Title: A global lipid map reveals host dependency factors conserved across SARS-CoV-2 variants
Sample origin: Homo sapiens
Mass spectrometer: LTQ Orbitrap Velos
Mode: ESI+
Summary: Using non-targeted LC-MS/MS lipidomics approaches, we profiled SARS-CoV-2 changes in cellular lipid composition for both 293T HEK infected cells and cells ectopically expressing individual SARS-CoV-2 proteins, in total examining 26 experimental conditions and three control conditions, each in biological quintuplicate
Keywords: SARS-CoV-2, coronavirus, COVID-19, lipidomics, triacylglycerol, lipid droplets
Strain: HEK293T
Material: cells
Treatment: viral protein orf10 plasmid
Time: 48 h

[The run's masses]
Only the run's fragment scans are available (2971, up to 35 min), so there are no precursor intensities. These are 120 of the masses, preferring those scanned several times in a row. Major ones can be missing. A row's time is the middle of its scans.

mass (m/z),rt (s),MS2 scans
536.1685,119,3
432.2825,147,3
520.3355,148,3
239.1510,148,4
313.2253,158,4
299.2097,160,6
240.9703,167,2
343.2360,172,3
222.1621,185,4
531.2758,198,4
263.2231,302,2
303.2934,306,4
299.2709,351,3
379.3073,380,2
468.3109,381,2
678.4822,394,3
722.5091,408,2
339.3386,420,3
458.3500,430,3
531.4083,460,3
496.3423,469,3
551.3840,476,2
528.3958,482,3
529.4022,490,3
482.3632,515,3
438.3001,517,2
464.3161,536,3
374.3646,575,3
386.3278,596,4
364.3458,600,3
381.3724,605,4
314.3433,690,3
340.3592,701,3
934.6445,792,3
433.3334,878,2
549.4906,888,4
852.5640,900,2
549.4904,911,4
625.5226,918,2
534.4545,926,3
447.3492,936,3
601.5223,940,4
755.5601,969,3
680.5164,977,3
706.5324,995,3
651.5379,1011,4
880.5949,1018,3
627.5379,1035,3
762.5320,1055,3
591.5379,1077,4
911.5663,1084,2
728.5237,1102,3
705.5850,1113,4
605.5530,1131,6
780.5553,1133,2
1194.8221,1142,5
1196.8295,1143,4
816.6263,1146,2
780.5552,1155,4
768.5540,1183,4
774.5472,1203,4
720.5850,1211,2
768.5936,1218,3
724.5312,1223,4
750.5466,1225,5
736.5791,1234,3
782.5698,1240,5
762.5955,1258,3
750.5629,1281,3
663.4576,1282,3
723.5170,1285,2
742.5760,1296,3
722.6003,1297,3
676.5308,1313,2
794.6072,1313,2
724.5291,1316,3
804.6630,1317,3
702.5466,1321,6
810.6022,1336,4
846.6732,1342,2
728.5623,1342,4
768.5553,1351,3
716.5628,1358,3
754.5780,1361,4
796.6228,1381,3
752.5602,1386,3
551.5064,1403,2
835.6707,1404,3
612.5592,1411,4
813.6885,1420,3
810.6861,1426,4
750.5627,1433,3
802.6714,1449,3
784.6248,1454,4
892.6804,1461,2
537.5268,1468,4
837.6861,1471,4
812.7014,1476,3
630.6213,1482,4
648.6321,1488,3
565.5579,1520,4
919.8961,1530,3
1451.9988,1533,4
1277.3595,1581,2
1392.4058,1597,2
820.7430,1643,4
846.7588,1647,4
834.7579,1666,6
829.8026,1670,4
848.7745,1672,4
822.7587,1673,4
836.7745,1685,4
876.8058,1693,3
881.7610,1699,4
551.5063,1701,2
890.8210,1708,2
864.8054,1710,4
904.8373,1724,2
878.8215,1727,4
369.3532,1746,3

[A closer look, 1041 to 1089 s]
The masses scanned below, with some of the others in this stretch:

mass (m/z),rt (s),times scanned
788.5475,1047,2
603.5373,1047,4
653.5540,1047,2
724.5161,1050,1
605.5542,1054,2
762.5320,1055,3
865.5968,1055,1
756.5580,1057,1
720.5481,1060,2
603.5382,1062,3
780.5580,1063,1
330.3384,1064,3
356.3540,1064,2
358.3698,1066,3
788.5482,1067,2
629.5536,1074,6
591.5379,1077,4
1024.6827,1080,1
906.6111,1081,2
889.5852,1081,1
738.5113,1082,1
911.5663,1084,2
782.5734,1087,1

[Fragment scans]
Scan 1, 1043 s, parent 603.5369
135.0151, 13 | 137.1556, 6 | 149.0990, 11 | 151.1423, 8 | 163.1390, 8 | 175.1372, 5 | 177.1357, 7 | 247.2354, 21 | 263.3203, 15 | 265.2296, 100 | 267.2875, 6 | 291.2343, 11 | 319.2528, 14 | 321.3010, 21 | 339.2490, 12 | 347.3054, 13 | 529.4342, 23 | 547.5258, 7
Tentative composition C39H71O4+. This scan alone may not settle the call. Some main peaks are unassigned, so the spectrum may be mixed.

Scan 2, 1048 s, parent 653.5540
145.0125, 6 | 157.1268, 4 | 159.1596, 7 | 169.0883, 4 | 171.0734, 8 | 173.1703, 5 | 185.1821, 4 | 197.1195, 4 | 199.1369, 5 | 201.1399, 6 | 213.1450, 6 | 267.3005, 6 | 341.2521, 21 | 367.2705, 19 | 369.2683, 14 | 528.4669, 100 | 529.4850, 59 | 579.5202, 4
Ion formula C43H73O4+; adduct and structure open. This scan alone may not settle the call. Some main peaks are unassigned, so the spectrum may be mixed.

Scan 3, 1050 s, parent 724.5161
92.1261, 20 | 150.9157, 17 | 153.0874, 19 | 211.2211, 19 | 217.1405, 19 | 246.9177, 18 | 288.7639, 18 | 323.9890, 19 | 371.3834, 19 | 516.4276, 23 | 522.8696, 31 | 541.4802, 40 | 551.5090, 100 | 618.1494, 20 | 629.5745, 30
Tentative composition C37H75NO10P+. This scan alone may not settle the call.

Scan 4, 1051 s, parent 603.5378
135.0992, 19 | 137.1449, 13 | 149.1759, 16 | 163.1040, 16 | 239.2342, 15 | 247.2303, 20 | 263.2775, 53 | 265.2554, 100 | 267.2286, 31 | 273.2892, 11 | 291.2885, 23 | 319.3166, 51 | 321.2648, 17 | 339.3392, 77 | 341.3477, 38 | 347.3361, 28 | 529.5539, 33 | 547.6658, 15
Tentative composition C39H71O4+. Some main peaks are unassigned, so the spectrum may be mixed.

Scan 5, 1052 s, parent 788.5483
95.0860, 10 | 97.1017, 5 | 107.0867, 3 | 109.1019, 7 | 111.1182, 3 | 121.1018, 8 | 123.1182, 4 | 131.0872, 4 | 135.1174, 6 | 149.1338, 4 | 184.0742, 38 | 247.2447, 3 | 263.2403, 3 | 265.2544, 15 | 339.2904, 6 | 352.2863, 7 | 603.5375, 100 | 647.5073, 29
Level 3: PS 36:2 | C42H78NO10P | [M+H]+. Only the total of carbons and double bonds is known.
Fragment ions:
  647.5073 = C39H70NO4P+•
  603.5375 = C39H71O4+
  352.2863 = C21H38NO3+
  339.2904 = C21H39O3+
  265.2544 = C18H33O+
  135.1174 = C10H15+
  131.0872 = C10H11+
  123.1182 = C9H15+
  121.1018 = C9H13+
  109.1019 = C8H13+
  97.1017 = C7H13+
  95.0860 = C7H11+

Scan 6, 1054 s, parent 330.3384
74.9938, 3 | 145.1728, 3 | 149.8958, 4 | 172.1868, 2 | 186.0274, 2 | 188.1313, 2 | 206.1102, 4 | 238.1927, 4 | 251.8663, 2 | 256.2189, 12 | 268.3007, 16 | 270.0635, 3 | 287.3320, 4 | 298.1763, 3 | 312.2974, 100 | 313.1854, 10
Ion formula C20H44NO2+; adduct and structure open. Some main peaks are unassigned, so the spectrum may be mixed.

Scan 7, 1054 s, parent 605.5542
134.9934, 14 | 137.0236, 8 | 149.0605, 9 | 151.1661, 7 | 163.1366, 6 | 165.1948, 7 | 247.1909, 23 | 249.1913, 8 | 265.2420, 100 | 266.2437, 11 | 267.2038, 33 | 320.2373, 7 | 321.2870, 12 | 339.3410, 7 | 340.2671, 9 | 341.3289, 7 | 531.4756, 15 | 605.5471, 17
Tentative composition C39H73O4+. This scan alone may not settle the call. Some main peaks are unassigned, so the spectrum may be mixed.

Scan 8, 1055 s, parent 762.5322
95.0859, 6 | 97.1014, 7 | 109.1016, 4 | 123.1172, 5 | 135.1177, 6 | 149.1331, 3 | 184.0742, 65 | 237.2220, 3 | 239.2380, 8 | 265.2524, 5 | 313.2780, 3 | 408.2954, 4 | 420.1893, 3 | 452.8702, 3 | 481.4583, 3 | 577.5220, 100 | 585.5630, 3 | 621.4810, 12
PS 34:1, C40H76NO10P, [M+H]+; phosphatidylserine by its class-specific fragments. Sum composition; the individual chains are not resolved.
Fragment ions:
  577.5220 = C37H69O4+
  239.2380 = C16H31O+
  135.1177 = C10H15+
  123.1172 = C9H15+
  97.1014 = C7H13+
  95.0859 = C7H11+

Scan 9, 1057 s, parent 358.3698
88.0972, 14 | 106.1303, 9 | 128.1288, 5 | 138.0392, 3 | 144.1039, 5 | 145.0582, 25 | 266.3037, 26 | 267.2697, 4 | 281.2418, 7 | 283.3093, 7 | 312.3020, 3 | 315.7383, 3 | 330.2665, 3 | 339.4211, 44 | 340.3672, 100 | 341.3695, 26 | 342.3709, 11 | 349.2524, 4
Tentative composition C22H48NO2+.

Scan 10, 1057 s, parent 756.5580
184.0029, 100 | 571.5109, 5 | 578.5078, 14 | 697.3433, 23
Tentative composition C42H79NO8P+. This scan alone may not settle the call.

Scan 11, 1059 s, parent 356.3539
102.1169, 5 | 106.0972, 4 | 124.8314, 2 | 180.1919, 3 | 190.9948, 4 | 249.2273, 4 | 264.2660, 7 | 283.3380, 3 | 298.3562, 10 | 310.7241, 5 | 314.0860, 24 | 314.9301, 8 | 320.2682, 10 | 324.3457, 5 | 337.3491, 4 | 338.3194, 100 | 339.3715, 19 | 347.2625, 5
Ion formula C22H46NO2+; adduct and structure open.

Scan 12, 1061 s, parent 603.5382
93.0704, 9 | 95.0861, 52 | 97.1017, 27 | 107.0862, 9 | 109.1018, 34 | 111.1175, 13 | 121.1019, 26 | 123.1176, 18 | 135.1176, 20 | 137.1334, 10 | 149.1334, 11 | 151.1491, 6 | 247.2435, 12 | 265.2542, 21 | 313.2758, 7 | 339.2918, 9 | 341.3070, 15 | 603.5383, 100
Ion formula C39H71O4+; adduct and structure open.
Fragment ions:
  603.5383 = C39H71O4+ precursor
  341.3070 = C21H41O3+
  339.2918 = C21H39O3+
  313.2758 = C19H37O3+
  265.2542 = C18H33O+
  247.2435 = C18H31+
  151.1491 = C11H19+
  149.1334 = C11H17+
  137.1334 = C10H17+
  135.1176 = C10H15+
  123.1176 = C9H15+
  121.1019 = C9H13+
  111.1175 = C8H15+
  109.1018 = C8H13+
  107.0862 = C8H11+
  97.1017 = C7H13+
  95.0861 = C7H11+
  93.0704 = C7H9+

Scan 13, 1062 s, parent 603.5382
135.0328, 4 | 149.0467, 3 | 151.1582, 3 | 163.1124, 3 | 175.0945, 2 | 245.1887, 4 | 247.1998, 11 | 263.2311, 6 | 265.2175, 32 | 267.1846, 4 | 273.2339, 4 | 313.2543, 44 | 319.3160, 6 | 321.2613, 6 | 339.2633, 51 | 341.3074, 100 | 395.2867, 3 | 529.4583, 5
Tentative composition C39H71O4+.
Fragment ions:
  341.3074 = C21H41O3+
  313.2543 = C22H33O+
  265.2175 = C17H29O2+

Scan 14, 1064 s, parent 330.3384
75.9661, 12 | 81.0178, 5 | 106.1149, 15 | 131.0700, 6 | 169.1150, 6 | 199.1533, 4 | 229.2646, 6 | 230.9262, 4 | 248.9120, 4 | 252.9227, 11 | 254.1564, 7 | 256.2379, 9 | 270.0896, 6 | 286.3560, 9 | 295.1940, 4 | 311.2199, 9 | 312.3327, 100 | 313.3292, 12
Tentative composition C20H44NO2+.

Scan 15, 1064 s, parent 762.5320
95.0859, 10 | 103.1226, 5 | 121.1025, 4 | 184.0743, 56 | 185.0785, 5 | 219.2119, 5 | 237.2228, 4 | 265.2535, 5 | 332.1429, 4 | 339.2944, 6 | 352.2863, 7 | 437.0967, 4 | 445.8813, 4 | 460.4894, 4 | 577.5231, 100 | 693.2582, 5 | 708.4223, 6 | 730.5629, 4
PS 34:1, C40H76NO10P, [M+H]+; phosphatidylserine by its class-specific fragments.
Fragment ions:
  577.5231 = C37H69O4+
  460.4894 = C32H62N+
  352.2863 = C21H38NO3+
  332.1429 = C18H23NO3P+
  265.2535 = C18H33O+
  237.2228 = C16H29O+
  219.2119 = C16H27+
  121.1025 = C9H13+
  95.0859 = C7H11+

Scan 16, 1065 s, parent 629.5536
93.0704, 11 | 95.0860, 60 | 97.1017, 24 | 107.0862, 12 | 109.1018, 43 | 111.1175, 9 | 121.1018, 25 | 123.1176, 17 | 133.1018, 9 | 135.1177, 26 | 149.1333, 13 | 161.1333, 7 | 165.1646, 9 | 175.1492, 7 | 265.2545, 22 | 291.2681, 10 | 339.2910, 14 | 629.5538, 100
Tentative composition C41H73O4+.
Fragment ions:
  629.5538 = C41H73O4+ precursor
  339.2910 = C21H39O3+
  265.2545 = C18H33O+
  175.1492 = C13H19+
  165.1646 = C12H21+
  161.1333 = C12H17+
  149.1333 = C11H17+
  135.1177 = C10H15+
  133.1018 = C10H13+
  123.1176 = C9H15+
  121.1018 = C9H13+
  111.1175 = C8H15+
  109.1018 = C8H13+
  107.0862 = C8H11+
  97.1017 = C7H13+
  95.0860 = C7H11+
  93.0704 = C7H9+

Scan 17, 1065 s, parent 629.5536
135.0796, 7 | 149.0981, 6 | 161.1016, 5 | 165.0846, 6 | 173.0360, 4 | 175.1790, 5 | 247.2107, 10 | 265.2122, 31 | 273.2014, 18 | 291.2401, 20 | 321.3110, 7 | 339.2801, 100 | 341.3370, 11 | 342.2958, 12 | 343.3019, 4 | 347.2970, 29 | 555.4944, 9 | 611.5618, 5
Tentative composition C41H73O4+. This scan alone may not settle the call. Some main peaks are unassigned, so the spectrum may be mixed.

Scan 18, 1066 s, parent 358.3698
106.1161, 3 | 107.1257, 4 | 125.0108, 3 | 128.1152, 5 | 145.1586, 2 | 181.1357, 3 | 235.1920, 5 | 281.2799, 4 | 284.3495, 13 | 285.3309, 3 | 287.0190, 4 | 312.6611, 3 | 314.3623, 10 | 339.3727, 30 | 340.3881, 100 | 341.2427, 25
Tentative composition C22H48NO2+. Some main peaks are unassigned, so the spectrum may be mixed.

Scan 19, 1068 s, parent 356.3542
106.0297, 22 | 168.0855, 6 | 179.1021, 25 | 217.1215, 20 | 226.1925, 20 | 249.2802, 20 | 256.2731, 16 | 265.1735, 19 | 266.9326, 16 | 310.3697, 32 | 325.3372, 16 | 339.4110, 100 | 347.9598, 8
Ion formula C22H46NO2+; adduct and structure open.

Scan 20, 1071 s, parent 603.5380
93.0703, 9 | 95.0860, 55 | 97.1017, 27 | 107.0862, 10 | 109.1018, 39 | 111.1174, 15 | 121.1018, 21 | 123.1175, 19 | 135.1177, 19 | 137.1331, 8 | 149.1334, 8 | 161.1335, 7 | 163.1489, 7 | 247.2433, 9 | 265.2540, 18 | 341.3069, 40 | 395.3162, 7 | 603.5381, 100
Ion formula C39H71O4+; adduct and structure open.
Fragment ions:
  603.5381 = C39H71O4+ precursor
  341.3069 = C21H41O3+
  265.2540 = C18H33O+
  247.2433 = C18H31+
  163.1489 = C12H19+
  161.1335 = C12H17+
  149.1334 = C11H17+
  137.1331 = C10H17+
  135.1177 = C10H15+
  123.1175 = C9H15+
  121.1018 = C9H13+
  111.1174 = C8H15+
  109.1018 = C8H13+
  107.0862 = C8H11+
  97.1017 = C7H13+
  95.0860 = C7H11+
  93.0703 = C7H9+

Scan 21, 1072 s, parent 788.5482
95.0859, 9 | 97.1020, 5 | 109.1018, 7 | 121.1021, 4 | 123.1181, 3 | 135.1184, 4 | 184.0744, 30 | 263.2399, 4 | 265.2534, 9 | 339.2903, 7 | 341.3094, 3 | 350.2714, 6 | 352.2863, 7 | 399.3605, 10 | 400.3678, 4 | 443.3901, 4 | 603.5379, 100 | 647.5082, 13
Lipid: PS 36:2 (C42H78NO10P, [M+H]+).
Fragment ions:
  647.5082 = C39H70NO4P+•
  603.5379 = C39H71O4+
  443.3901 = C30H51O2+
  352.2863 = C21H38NO3+
  350.2714 = C21H36NO3+
  339.2903 = C21H39O3+
  265.2534 = C18H33O+
  135.1184 = C10H15+
  109.1018 = C8H13+
  97.1020 = C7H13+
  95.0859 = C7H11+

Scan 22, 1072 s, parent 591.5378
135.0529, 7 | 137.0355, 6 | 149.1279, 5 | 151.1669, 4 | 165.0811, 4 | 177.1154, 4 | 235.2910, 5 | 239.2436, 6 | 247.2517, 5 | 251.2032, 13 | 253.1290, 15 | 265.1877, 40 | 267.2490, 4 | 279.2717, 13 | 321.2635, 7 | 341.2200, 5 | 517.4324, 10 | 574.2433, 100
Tentative composition C38H71O4+. Some main peaks are unassigned, so the spectrum may be mixed.

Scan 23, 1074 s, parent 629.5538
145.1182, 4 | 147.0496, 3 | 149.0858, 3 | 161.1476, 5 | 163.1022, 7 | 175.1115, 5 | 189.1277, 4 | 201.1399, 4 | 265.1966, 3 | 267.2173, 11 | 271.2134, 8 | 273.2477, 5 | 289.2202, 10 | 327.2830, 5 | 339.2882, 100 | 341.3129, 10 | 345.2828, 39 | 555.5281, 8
Tentative composition C41H73O4+.

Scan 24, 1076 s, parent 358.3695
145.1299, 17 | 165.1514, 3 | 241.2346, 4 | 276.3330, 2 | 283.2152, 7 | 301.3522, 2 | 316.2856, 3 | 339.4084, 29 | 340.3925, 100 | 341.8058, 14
Tentative composition C22H48NO2+. Some main peaks are unassigned, so the spectrum may be mixed.

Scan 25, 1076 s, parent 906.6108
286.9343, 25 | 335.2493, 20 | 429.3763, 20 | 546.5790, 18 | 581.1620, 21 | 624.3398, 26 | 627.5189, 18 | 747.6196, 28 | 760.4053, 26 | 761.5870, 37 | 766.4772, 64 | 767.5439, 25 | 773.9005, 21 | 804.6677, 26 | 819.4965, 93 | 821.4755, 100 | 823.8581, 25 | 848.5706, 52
Tentative composition C47H89NO13P+. This scan alone may not settle the call.

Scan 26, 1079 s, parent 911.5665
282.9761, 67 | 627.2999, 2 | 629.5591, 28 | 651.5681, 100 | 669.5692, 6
Ion C47H85NaO13P+, likely [M+Na]+ of C47H85O13P; structure open. This scan alone may not settle the call.

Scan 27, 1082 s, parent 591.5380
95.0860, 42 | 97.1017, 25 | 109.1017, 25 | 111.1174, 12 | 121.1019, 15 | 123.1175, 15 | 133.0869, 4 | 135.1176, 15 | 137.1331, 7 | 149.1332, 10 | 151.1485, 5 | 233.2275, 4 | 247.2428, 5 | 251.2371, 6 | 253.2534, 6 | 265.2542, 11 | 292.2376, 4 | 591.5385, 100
Ion formula C38H71O4+; adduct and structure open.
Fragment ions:
  591.5385 = C38H71O4+ precursor
  265.2542 = C18H33O+
  253.2534 = C17H33O+
  247.2428 = C18H31+
  233.2275 = C17H29+
  151.1485 = C11H19+
  149.1332 = C11H17+
  137.1331 = C10H17+
  135.1176 = C10H15+
  123.1175 = C9H15+
  121.1019 = C9H13+
  111.1174 = C8H15+
  109.1017 = C8H13+
  97.1017 = C7H13+
  95.0860 = C7H11+

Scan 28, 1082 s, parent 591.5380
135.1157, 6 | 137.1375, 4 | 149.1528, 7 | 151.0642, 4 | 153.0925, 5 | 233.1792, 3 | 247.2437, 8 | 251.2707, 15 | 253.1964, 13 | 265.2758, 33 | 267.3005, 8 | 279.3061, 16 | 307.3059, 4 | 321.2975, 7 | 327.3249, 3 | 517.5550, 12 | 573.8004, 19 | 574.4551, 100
Tentative composition C38H71O4+. This scan alone may not settle the call. Some main peaks are unassigned, so the spectrum may be mixed.

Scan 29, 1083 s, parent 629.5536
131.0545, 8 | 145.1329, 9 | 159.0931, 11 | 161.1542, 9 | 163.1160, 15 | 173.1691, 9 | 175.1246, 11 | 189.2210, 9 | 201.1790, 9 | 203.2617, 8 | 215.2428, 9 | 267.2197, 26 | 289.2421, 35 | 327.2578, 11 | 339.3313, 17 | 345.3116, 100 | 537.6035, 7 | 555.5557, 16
Tentative composition C41H73O4+. Some main peaks are unassigned, so the spectrum may be mixed.

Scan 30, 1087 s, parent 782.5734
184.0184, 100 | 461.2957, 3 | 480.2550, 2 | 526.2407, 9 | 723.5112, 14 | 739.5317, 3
Tentative composition C44H81NO8P+. This scan alone may not settle the call. Some main peaks are unassigned, so the spectrum may be mixed.

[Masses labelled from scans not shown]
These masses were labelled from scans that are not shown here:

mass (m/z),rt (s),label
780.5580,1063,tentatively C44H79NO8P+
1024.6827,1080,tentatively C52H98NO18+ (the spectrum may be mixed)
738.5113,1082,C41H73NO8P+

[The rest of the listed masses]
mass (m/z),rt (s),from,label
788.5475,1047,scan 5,"PS 36:2, C42H78NO10P [M+H]+"
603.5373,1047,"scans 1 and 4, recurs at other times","tentatively C39H71O4+ (the spectrum may be mixed) (perhaps background, or a peak's tail)"
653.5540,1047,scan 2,probably C43H73O4+ (the spectrum may be mixed)
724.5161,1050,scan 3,tentatively C37H75NO10P+
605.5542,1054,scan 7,tentatively C39H73O4+ (the spectrum may be mixed)
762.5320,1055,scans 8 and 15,"PS 34:1, C40H76NO10P [M+H]+"
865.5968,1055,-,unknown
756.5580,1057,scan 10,tentatively C42H79NO8P+
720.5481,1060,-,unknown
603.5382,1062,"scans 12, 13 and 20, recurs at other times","C39H71O4+ (perhaps background, or a peak's tail)"
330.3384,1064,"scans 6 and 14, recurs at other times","probably C20H44NO2+ (the spectrum may be mixed) (perhaps background, or a peak's tail)"
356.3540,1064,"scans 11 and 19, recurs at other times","C22H46NO2+ (perhaps background, or a peak's tail)"
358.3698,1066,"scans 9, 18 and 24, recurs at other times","tentatively C22H48NO2+ (perhaps background, or a peak's tail)"
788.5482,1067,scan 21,"PS 36:2, C42H78NO10P [M+H]+"
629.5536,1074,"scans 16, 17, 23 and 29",tentatively C41H73O4+
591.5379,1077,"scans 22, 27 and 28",tentatively C38H71O4+ (the spectrum may be mixed)
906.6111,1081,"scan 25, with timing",probably [M+NH4]+ of the molecule that gives 911.5663 (C47H85O13P)
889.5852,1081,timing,probably [M+H]+ of the molecule that gives 911.5663 (C47H85O13P)
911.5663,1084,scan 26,probably C47H85O13P [M+Na]+
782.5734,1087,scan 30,tentatively C44H81NO8P+ (the spectrum may be mixed)

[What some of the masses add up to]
- At 1084 s, 3 masses probably come from one molecule, C47H85O13P: 911.5663 [M+Na]+, 889.5852 [M+H]+ and 906.6111 [M+NH4]+.